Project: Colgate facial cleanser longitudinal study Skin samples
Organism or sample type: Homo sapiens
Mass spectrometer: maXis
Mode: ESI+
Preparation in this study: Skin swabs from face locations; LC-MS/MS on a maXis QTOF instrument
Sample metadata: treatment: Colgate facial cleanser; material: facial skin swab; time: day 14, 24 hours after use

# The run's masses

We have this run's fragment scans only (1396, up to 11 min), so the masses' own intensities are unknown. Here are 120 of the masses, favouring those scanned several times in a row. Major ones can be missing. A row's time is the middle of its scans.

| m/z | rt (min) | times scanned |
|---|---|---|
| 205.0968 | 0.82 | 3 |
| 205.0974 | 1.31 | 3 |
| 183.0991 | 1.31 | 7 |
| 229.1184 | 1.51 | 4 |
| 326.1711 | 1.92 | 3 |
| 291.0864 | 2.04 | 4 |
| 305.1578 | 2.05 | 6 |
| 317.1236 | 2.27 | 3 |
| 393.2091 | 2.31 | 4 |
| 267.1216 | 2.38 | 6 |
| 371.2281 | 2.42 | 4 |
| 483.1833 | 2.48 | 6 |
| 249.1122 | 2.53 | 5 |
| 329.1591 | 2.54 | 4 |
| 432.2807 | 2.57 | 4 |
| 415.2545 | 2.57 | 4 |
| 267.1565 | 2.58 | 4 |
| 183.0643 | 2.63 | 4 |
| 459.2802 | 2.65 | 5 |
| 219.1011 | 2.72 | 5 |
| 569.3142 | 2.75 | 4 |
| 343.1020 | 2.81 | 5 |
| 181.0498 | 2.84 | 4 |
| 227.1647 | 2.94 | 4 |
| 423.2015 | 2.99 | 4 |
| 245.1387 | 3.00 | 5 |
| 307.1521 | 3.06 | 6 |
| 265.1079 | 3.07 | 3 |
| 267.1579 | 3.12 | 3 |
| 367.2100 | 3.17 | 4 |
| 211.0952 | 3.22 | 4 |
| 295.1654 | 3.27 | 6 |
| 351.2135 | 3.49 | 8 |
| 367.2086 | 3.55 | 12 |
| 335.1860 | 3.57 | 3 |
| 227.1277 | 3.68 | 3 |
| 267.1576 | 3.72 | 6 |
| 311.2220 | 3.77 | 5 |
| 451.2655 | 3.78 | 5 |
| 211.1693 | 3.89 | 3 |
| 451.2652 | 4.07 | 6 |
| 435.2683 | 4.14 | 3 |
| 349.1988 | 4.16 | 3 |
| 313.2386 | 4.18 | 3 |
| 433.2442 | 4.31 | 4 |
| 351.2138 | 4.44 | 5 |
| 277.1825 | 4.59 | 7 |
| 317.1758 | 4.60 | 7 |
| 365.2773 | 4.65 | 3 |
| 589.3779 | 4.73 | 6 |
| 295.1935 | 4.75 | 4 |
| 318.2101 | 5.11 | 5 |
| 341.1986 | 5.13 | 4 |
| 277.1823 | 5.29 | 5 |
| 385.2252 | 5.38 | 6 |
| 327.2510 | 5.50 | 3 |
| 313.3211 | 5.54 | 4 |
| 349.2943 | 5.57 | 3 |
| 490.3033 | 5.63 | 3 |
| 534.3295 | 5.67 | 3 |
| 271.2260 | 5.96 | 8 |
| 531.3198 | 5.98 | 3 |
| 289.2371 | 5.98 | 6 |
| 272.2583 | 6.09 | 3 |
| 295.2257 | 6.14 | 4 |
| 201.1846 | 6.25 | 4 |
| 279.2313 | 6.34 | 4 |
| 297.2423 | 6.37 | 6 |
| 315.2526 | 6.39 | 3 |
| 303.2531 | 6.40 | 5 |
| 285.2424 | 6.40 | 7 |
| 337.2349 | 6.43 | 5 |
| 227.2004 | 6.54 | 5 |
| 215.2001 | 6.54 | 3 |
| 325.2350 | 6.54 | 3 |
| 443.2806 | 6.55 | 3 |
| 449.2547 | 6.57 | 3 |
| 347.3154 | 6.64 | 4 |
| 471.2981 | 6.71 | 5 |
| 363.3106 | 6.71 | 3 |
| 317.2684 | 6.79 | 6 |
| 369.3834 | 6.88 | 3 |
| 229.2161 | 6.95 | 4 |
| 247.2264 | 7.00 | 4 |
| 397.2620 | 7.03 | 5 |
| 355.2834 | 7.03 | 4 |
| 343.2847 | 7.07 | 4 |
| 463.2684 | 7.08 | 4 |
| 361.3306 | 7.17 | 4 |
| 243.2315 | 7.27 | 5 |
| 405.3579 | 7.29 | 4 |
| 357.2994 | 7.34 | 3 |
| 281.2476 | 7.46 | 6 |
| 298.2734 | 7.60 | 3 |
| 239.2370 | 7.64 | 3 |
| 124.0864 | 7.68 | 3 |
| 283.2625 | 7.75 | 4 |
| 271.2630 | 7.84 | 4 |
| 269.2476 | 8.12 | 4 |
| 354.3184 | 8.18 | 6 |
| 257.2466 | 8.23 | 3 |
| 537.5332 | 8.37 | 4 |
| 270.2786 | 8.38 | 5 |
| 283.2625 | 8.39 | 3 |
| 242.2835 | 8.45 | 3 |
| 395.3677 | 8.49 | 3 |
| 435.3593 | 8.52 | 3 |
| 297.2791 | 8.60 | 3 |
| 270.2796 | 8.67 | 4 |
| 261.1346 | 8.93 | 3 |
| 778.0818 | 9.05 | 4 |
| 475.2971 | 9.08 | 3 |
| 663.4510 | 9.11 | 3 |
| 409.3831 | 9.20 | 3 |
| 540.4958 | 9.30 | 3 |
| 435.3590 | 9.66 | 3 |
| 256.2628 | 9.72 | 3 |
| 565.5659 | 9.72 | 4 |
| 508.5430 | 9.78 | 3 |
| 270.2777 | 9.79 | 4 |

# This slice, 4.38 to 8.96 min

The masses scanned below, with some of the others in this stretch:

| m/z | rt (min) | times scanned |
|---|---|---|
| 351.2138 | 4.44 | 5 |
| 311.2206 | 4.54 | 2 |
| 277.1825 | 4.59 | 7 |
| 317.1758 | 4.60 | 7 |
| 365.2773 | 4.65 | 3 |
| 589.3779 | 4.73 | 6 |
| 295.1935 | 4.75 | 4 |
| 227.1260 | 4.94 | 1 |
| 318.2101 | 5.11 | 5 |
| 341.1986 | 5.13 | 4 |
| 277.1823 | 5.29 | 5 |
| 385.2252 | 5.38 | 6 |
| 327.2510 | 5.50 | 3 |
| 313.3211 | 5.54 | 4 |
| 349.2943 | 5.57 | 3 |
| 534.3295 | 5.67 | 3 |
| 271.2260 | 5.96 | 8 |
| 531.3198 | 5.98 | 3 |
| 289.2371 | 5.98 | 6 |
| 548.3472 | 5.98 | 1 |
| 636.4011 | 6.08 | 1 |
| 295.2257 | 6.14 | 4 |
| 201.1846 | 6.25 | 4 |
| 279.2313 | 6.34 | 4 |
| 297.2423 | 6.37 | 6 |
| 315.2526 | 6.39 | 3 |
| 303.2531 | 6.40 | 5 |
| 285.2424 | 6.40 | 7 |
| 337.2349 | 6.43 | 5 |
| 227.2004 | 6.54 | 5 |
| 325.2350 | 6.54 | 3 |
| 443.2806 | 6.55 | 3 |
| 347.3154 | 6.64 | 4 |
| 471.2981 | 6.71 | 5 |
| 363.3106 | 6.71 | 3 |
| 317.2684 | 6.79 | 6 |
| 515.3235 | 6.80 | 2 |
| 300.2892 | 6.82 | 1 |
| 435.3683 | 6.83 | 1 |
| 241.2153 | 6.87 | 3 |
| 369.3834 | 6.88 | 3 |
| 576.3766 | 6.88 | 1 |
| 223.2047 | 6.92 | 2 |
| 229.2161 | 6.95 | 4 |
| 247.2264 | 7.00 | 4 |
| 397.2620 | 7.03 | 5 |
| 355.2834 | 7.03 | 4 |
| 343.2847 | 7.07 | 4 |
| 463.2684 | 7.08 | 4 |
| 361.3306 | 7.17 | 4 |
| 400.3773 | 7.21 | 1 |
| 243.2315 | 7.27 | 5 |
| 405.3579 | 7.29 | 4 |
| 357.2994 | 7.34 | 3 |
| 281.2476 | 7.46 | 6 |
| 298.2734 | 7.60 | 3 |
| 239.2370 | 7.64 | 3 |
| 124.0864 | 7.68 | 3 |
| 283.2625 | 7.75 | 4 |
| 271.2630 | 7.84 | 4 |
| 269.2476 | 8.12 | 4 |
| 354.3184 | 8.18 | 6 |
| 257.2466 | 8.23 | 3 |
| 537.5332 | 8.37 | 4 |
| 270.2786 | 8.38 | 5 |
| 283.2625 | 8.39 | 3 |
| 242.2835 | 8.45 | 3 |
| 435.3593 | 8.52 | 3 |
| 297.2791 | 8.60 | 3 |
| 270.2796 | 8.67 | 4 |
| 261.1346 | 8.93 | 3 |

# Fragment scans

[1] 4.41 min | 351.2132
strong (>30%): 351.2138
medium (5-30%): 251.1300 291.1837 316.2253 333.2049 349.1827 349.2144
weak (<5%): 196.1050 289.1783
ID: Ion formula probably C20H31O5+. This scan alone may not settle the call.

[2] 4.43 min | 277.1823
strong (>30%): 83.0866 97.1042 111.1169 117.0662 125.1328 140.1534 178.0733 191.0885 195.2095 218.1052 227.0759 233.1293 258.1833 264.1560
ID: Ion formula probably C14H29O3S+. This scan alone may not settle the call. Some main peaks are unassigned, so the spectrum may be mixed.

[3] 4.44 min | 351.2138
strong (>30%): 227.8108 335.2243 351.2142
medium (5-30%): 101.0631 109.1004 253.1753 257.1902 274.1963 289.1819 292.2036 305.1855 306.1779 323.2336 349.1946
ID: Ion formula probably C20H31O5+. This scan alone may not settle the call. Some main peaks are unassigned, so the spectrum may be mixed.

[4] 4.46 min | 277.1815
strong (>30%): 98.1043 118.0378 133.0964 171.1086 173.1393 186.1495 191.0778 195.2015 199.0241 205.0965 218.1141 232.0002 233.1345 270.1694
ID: The ion is C14H29O3S+. This scan alone may not settle the call. Some main peaks are unassigned, so the spectrum may be mixed.

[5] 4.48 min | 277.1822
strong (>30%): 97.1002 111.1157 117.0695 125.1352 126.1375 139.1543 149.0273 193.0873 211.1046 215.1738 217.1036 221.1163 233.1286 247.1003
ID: Ion formula probably C14H29O3S+. This scan alone may not settle the call. Some main peaks are unassigned, so the spectrum may be mixed.

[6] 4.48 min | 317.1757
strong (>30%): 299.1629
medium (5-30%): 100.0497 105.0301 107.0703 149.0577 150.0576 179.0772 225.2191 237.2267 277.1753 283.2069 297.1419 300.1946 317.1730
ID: Ion formula probably C19H25O4+. This scan alone may not settle the call. Some main peaks are unassigned, so the spectrum may be mixed.

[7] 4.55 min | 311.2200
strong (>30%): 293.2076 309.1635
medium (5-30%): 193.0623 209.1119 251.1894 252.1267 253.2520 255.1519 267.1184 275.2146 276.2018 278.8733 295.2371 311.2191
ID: The ion is C18H31O4+. This scan alone may not settle the call. Some main peaks are unassigned, so the spectrum may be mixed.

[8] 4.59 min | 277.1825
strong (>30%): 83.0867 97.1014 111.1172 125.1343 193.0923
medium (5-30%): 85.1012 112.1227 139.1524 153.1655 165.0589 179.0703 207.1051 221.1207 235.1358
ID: Ion formula probably C14H29O3S+.
Fragment ions:
- 83.0867 = C6H11+
- 85.1012 = C6H13+
- 97.1014 = C7H13+
- 111.1172 = C8H15+
- 165.0589 = C6H13O3S+
- 207.1051 = C9H19O3S+ (loss of C5H10)
- 221.1207 = C10H21O3S+ (loss of C4H8)
- 235.1358 = C11H23O3S+ (loss of C3H6)

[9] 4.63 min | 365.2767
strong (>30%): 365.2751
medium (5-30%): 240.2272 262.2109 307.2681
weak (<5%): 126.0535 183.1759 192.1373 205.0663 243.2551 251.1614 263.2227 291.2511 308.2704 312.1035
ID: Ion formula probably C19H38N2NaO3+. This scan alone may not settle the call.

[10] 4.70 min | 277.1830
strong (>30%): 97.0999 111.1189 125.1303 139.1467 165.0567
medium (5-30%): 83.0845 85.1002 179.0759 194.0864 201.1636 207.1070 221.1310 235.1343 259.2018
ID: Ion formula probably C14H29O3S+.

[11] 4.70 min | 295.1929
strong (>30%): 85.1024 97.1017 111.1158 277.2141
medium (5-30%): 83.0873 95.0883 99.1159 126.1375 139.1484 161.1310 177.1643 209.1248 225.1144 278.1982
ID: Ion formula probably C14H31O4S+.
Ranked candidates for C14H30O4S [M+H]+:
- sodium-tetradecyl-sulfate, CCCCC(CC)CCC(CC(C)C)OS(=O)(=O)O 0.24
- Myristyl sulfate, CCCCCCCCCCCCCCOS(=O)(=O)O 0.05
- 5-hydroxytetradecane-3-sulfonic acid, CCCCCCCCCC(O)CC(CC)S(=O)(=O)O 0.04
- 6-hydroxytetradecane-4-sulfonic acid, CCCCCCCCC(O)CC(CCC)S(=O)(=O)O 0.03
- 10-hydroxytetradecane-4-sulfonic acid, CCCCC(O)CCCCCC(CCC)S(=O)(=O)O 0.03
- none of these 0.61
Fragment ions:
- 97.1017 = C7H13+
- 99.1159 = C7H15+
- 111.1158 = C8H15+
- 139.1484 = C10H19+
- 161.1310 = C12H17+
- 177.1643 = C13H21+
- 225.1144 = C9H21O4S+ (loss of C5H10)

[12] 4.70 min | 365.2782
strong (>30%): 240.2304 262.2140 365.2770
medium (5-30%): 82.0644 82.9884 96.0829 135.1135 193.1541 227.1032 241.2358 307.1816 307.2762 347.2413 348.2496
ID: Likely Lauramidopropyl betaine, CCCCCCCCCCCC(=O)NCCC[N+](C)(C)CC(=O)[O-] or a close isomer (C19H38N2O3, [M+Na]+).
Fragment ions:
- 82.0644 = C5H8N+
- 193.1541 = C8H21N2O3+
- 240.2304 = C15H30NO+
- 307.2762 = C19H35N2O+
- 348.2496 = C19H35NNaO3+ (loss of NH3)
- 365.2770 = C19H38N2NaO3+ (precursor)

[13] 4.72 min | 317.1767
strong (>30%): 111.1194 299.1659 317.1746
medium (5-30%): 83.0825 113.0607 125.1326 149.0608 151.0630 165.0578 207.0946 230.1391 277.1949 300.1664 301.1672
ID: Ion formula probably C19H25O4+. This scan alone may not settle the call.

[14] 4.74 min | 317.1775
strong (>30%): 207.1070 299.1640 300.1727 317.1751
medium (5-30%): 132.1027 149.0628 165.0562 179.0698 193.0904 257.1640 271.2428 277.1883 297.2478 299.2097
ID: Ion formula probably C14H30NaO4S+. Another ion of the same compound would help confirm this.

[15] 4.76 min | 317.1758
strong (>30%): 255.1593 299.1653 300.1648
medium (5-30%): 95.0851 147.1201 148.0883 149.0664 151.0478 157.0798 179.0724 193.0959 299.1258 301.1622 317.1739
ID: The ion is C19H25O4+. This scan alone may not settle the call.

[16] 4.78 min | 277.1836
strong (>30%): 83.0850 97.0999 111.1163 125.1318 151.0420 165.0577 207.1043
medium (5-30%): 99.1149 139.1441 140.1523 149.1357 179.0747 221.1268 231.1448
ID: C14H29O3S+; most likely C14H28O3S as [M+H]+. No structure assigned. This scan alone may not settle the call.
Ranked candidates:
- sodium-tetradecyl-sulfate, CCCCC(CC)CCC(CC(C)C)OS(=O)(=O)O as [M+H-H2O]+ 0.15
- 4,4-bis(2-methylpropyl)cyclohexane-1-sulfonic acid, CC(C)CC1(CC(C)C)CCC(S(=O)(=O)O)CC1 as [M+H]+ 0.05
- none of these 0.80
Fragment ions:
- 83.0850 = C6H11+
- 97.0999 = C7H13+
- 111.1163 = C8H15+
- 125.1318 = C9H17+
- 151.0420 = C5H11O3S+
- 165.0577 = C6H13O3S+
- 179.0747 = C7H15O3S+ (loss of C7H14)
- 207.1043 = C9H19O3S+ (loss of C5H10)

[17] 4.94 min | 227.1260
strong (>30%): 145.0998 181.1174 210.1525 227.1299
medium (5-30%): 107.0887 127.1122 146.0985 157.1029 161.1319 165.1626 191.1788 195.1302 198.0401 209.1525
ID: Fragments with one fitting formula: 161.1319 C12H17+, 127.1122 C8H15O+. Formula: undetermined. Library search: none.

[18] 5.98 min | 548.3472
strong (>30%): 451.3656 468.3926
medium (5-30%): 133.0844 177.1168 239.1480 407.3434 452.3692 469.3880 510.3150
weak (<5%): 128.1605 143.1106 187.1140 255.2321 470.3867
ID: Ion formula probably C24H54NO10S+.

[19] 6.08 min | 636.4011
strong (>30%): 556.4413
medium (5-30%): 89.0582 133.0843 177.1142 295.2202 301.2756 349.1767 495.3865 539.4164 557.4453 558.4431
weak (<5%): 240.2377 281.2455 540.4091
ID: C28H62NO12S+; most likely C28H58O12S as [M+NH4]+. No structure assigned.

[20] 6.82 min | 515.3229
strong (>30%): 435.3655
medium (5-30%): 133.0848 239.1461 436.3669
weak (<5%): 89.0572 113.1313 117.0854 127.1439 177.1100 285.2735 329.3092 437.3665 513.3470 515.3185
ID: Tentatively CCCCCCCCCCCCCCOCCOCCOCCOCCOCCOS(=O)(=O)O or a related isomer (C24H50O9S, [M+H]+). Likely class: Organic sulfuric acids and derivatives.
Fragment ions:
- 133.0848 = C6H13O3+
- 239.1461 = C14H23OS+
- 435.3655 = C24H51O6+ (loss of SO3)
- 515.3185 = C24H51O9S+ (precursor)

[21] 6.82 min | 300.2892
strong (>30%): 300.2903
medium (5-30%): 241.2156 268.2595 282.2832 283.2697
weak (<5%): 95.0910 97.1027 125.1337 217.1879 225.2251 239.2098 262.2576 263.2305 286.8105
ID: The ion is C18H38NO2+.

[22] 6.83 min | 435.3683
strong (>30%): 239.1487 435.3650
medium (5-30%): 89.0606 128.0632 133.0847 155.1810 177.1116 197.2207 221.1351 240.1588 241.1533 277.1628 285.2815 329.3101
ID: C24H51O6+; most likely C24H50O6 as [M+H]+. No structure assigned.
Ranked candidates for C24H50O6 [M+H]+:
- CCCCCCCCCCCCCCOCCOCCOCCOCCOCCO 0.38
- none of these 0.62
Fragment ions:
- 239.1487 = C10H23O6+
- 435.3650 = C24H51O6+ (precursor)

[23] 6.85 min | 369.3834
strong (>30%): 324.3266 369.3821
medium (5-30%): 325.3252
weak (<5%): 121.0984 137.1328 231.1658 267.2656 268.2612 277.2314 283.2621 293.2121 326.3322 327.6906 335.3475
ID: Tentatively Stearamidopropyl dimethylamine, CCCCCCCCCCCCCCCCCC(=O)NCCCN(C)C or a related isomer (C23H48N2O, [M+H]+). This scan alone may not settle the call.
Fragment ions:
- 324.3266 = C21H42NO+ (loss of C2H7N)
- 369.3821 = C23H49N2O+ (precursor)

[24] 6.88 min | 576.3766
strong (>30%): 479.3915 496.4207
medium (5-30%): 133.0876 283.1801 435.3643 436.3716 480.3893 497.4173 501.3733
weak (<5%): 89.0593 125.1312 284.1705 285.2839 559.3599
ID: Ion formula probably C26H58NO10S+.

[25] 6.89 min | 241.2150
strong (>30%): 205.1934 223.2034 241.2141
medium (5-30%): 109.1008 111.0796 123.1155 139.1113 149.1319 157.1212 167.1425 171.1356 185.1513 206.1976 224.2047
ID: C15H29O2+; most likely C15H28O2 as [M+H]+. No structure assigned.
Fragment ions:
- 109.1008 = C8H13+
- 111.0796 = C7H11O+
- 123.1155 = C9H15+
- 139.1113 = C9H15O+
- 157.1212 = C9H17O2+ (loss of C6H12)
- 167.1425 = C11H19O+ (loss of C4H10O)
- 205.1934 = C15H25+ (loss of 2 H2O)
- 241.2141 = C15H29O2+ (precursor)

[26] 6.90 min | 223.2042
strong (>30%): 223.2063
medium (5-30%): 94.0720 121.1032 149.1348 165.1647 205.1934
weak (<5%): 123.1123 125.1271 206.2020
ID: C15H27O+; most likely C15H26O as [M+H]+. No structure assigned. This scan alone may not settle the call.
Ranked candidates for C15H26O [M+H]+:
- Guaiol(-), CC1CCC(C(C)(C)O)CC2=C1CCC2C 0.35
- 8beta-Presilphiperfolanol, CC1CCC2C(C)(C)CC3(C)CCC1C23O 0.03
- 1,3,3,7-tetramethyltricyclo[5.3.1.04,11]undecan-11-ol, CC1(C)CC2(C)CCCC3(C)CCC1C32O 0.03
- none of these 0.59
Fragment ions:
- 165.1647 = C12H21+ (loss of C3H6O)
- 205.1934 = C15H25+ (loss of H2O)
- 223.2063 = C15H27O+ (precursor)

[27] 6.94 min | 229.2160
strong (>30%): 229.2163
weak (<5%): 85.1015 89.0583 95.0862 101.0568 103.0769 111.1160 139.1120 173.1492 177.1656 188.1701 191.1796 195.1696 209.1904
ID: The ion is C14H29O2+.

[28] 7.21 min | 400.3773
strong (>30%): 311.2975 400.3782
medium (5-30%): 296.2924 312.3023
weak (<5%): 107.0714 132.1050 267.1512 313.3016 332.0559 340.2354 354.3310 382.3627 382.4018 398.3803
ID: Ion formula probably C24H50NO3+. This scan alone may not settle the call.

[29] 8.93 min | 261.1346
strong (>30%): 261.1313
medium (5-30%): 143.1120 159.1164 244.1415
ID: Ion formula probably C12H21O6+. This scan alone may not settle the call.

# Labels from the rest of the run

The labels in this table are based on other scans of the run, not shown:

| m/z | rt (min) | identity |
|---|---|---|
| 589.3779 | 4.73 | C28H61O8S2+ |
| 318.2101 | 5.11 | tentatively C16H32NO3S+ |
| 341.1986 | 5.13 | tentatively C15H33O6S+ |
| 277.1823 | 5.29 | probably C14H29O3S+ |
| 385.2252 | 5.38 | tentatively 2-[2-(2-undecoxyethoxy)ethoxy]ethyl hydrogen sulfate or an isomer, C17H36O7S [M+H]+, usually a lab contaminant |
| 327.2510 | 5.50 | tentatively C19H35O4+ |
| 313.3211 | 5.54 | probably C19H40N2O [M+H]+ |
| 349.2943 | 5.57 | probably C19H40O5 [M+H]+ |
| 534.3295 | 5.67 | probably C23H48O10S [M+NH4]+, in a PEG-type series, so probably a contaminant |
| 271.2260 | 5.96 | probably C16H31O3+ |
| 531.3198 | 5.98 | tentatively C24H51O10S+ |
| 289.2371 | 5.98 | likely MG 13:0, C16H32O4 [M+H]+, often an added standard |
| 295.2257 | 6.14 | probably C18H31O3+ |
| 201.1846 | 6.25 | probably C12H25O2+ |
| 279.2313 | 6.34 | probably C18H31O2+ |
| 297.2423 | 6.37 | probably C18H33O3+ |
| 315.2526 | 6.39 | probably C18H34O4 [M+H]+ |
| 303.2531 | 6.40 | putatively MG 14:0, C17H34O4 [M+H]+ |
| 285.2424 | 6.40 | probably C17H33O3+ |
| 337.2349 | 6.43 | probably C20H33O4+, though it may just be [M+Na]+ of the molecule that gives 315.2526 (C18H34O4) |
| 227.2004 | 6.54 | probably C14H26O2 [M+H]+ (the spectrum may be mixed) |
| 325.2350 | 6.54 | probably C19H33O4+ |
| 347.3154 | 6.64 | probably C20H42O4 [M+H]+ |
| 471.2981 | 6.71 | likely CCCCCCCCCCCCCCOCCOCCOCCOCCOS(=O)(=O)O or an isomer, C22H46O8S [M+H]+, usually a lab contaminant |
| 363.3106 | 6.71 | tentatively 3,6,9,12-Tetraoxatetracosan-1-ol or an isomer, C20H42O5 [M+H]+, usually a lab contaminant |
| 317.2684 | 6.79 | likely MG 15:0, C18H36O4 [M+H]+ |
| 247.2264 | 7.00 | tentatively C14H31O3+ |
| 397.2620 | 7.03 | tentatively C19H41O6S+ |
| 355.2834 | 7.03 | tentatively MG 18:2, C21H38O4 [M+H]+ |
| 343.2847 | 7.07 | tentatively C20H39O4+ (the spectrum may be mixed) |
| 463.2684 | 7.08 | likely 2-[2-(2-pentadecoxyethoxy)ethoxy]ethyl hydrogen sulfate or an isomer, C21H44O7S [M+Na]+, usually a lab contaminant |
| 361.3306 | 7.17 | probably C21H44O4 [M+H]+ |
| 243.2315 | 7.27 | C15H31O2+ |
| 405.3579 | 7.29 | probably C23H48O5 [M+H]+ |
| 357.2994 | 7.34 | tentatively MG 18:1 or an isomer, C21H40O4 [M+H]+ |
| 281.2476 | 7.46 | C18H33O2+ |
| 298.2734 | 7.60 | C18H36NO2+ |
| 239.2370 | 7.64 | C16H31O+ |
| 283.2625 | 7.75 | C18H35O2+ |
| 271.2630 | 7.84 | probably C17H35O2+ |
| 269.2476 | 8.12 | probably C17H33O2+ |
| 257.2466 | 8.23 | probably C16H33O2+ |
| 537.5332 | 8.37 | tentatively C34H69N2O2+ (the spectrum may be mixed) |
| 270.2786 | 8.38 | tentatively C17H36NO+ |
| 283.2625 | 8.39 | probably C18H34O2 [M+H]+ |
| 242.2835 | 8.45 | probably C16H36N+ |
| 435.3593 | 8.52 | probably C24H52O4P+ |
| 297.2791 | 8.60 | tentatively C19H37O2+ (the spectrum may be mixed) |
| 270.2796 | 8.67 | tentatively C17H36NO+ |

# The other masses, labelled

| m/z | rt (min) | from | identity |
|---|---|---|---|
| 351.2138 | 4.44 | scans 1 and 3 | tentatively C20H31O5+ |
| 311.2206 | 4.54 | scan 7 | probably C18H31O4+ (the spectrum may be mixed) |
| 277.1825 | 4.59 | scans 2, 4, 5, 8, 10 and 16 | probably C14H28O3S [M+H]+ |
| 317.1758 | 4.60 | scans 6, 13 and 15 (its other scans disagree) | tentatively C19H25O4+ (the spectrum may be mixed) |
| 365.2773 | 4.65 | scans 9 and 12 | likely Lauramidopropyl betaine or an isomer, C19H38N2O3 [M+Na]+, usually a lab contaminant |
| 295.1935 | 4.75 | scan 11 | tentatively C14H31O4S+ |
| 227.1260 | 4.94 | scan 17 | not assigned |
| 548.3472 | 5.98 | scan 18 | tentatively C24H54NO10S+ |
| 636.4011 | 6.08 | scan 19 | probably C28H58O12S [M+NH4]+ |
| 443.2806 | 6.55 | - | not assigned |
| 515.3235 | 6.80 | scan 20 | tentatively CCCCCCCCCCCCCCOCCOCCOCCOCCOCCOS(=O)(=O)O or an isomer, C24H50O9S [M+H]+, usually a lab contaminant |
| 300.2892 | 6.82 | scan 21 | probably C18H38NO2+ |
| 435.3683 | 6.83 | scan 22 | probably C24H50O6 [M+H]+ |
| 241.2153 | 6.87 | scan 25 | probably C15H28O2 [M+H]+ |
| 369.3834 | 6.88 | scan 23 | tentatively Stearamidopropyl dimethylamine or an isomer, C23H48N2O [M+H]+, usually a lab contaminant |
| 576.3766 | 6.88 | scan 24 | tentatively C26H58NO10S+ |
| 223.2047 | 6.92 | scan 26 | probably C15H26O [M+H]+ |
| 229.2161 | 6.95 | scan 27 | probably C14H29O2+ |
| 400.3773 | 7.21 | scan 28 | tentatively C24H50NO3+ |
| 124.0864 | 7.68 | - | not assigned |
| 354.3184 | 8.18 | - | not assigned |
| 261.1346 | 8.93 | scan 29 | tentatively C12H21O6+ |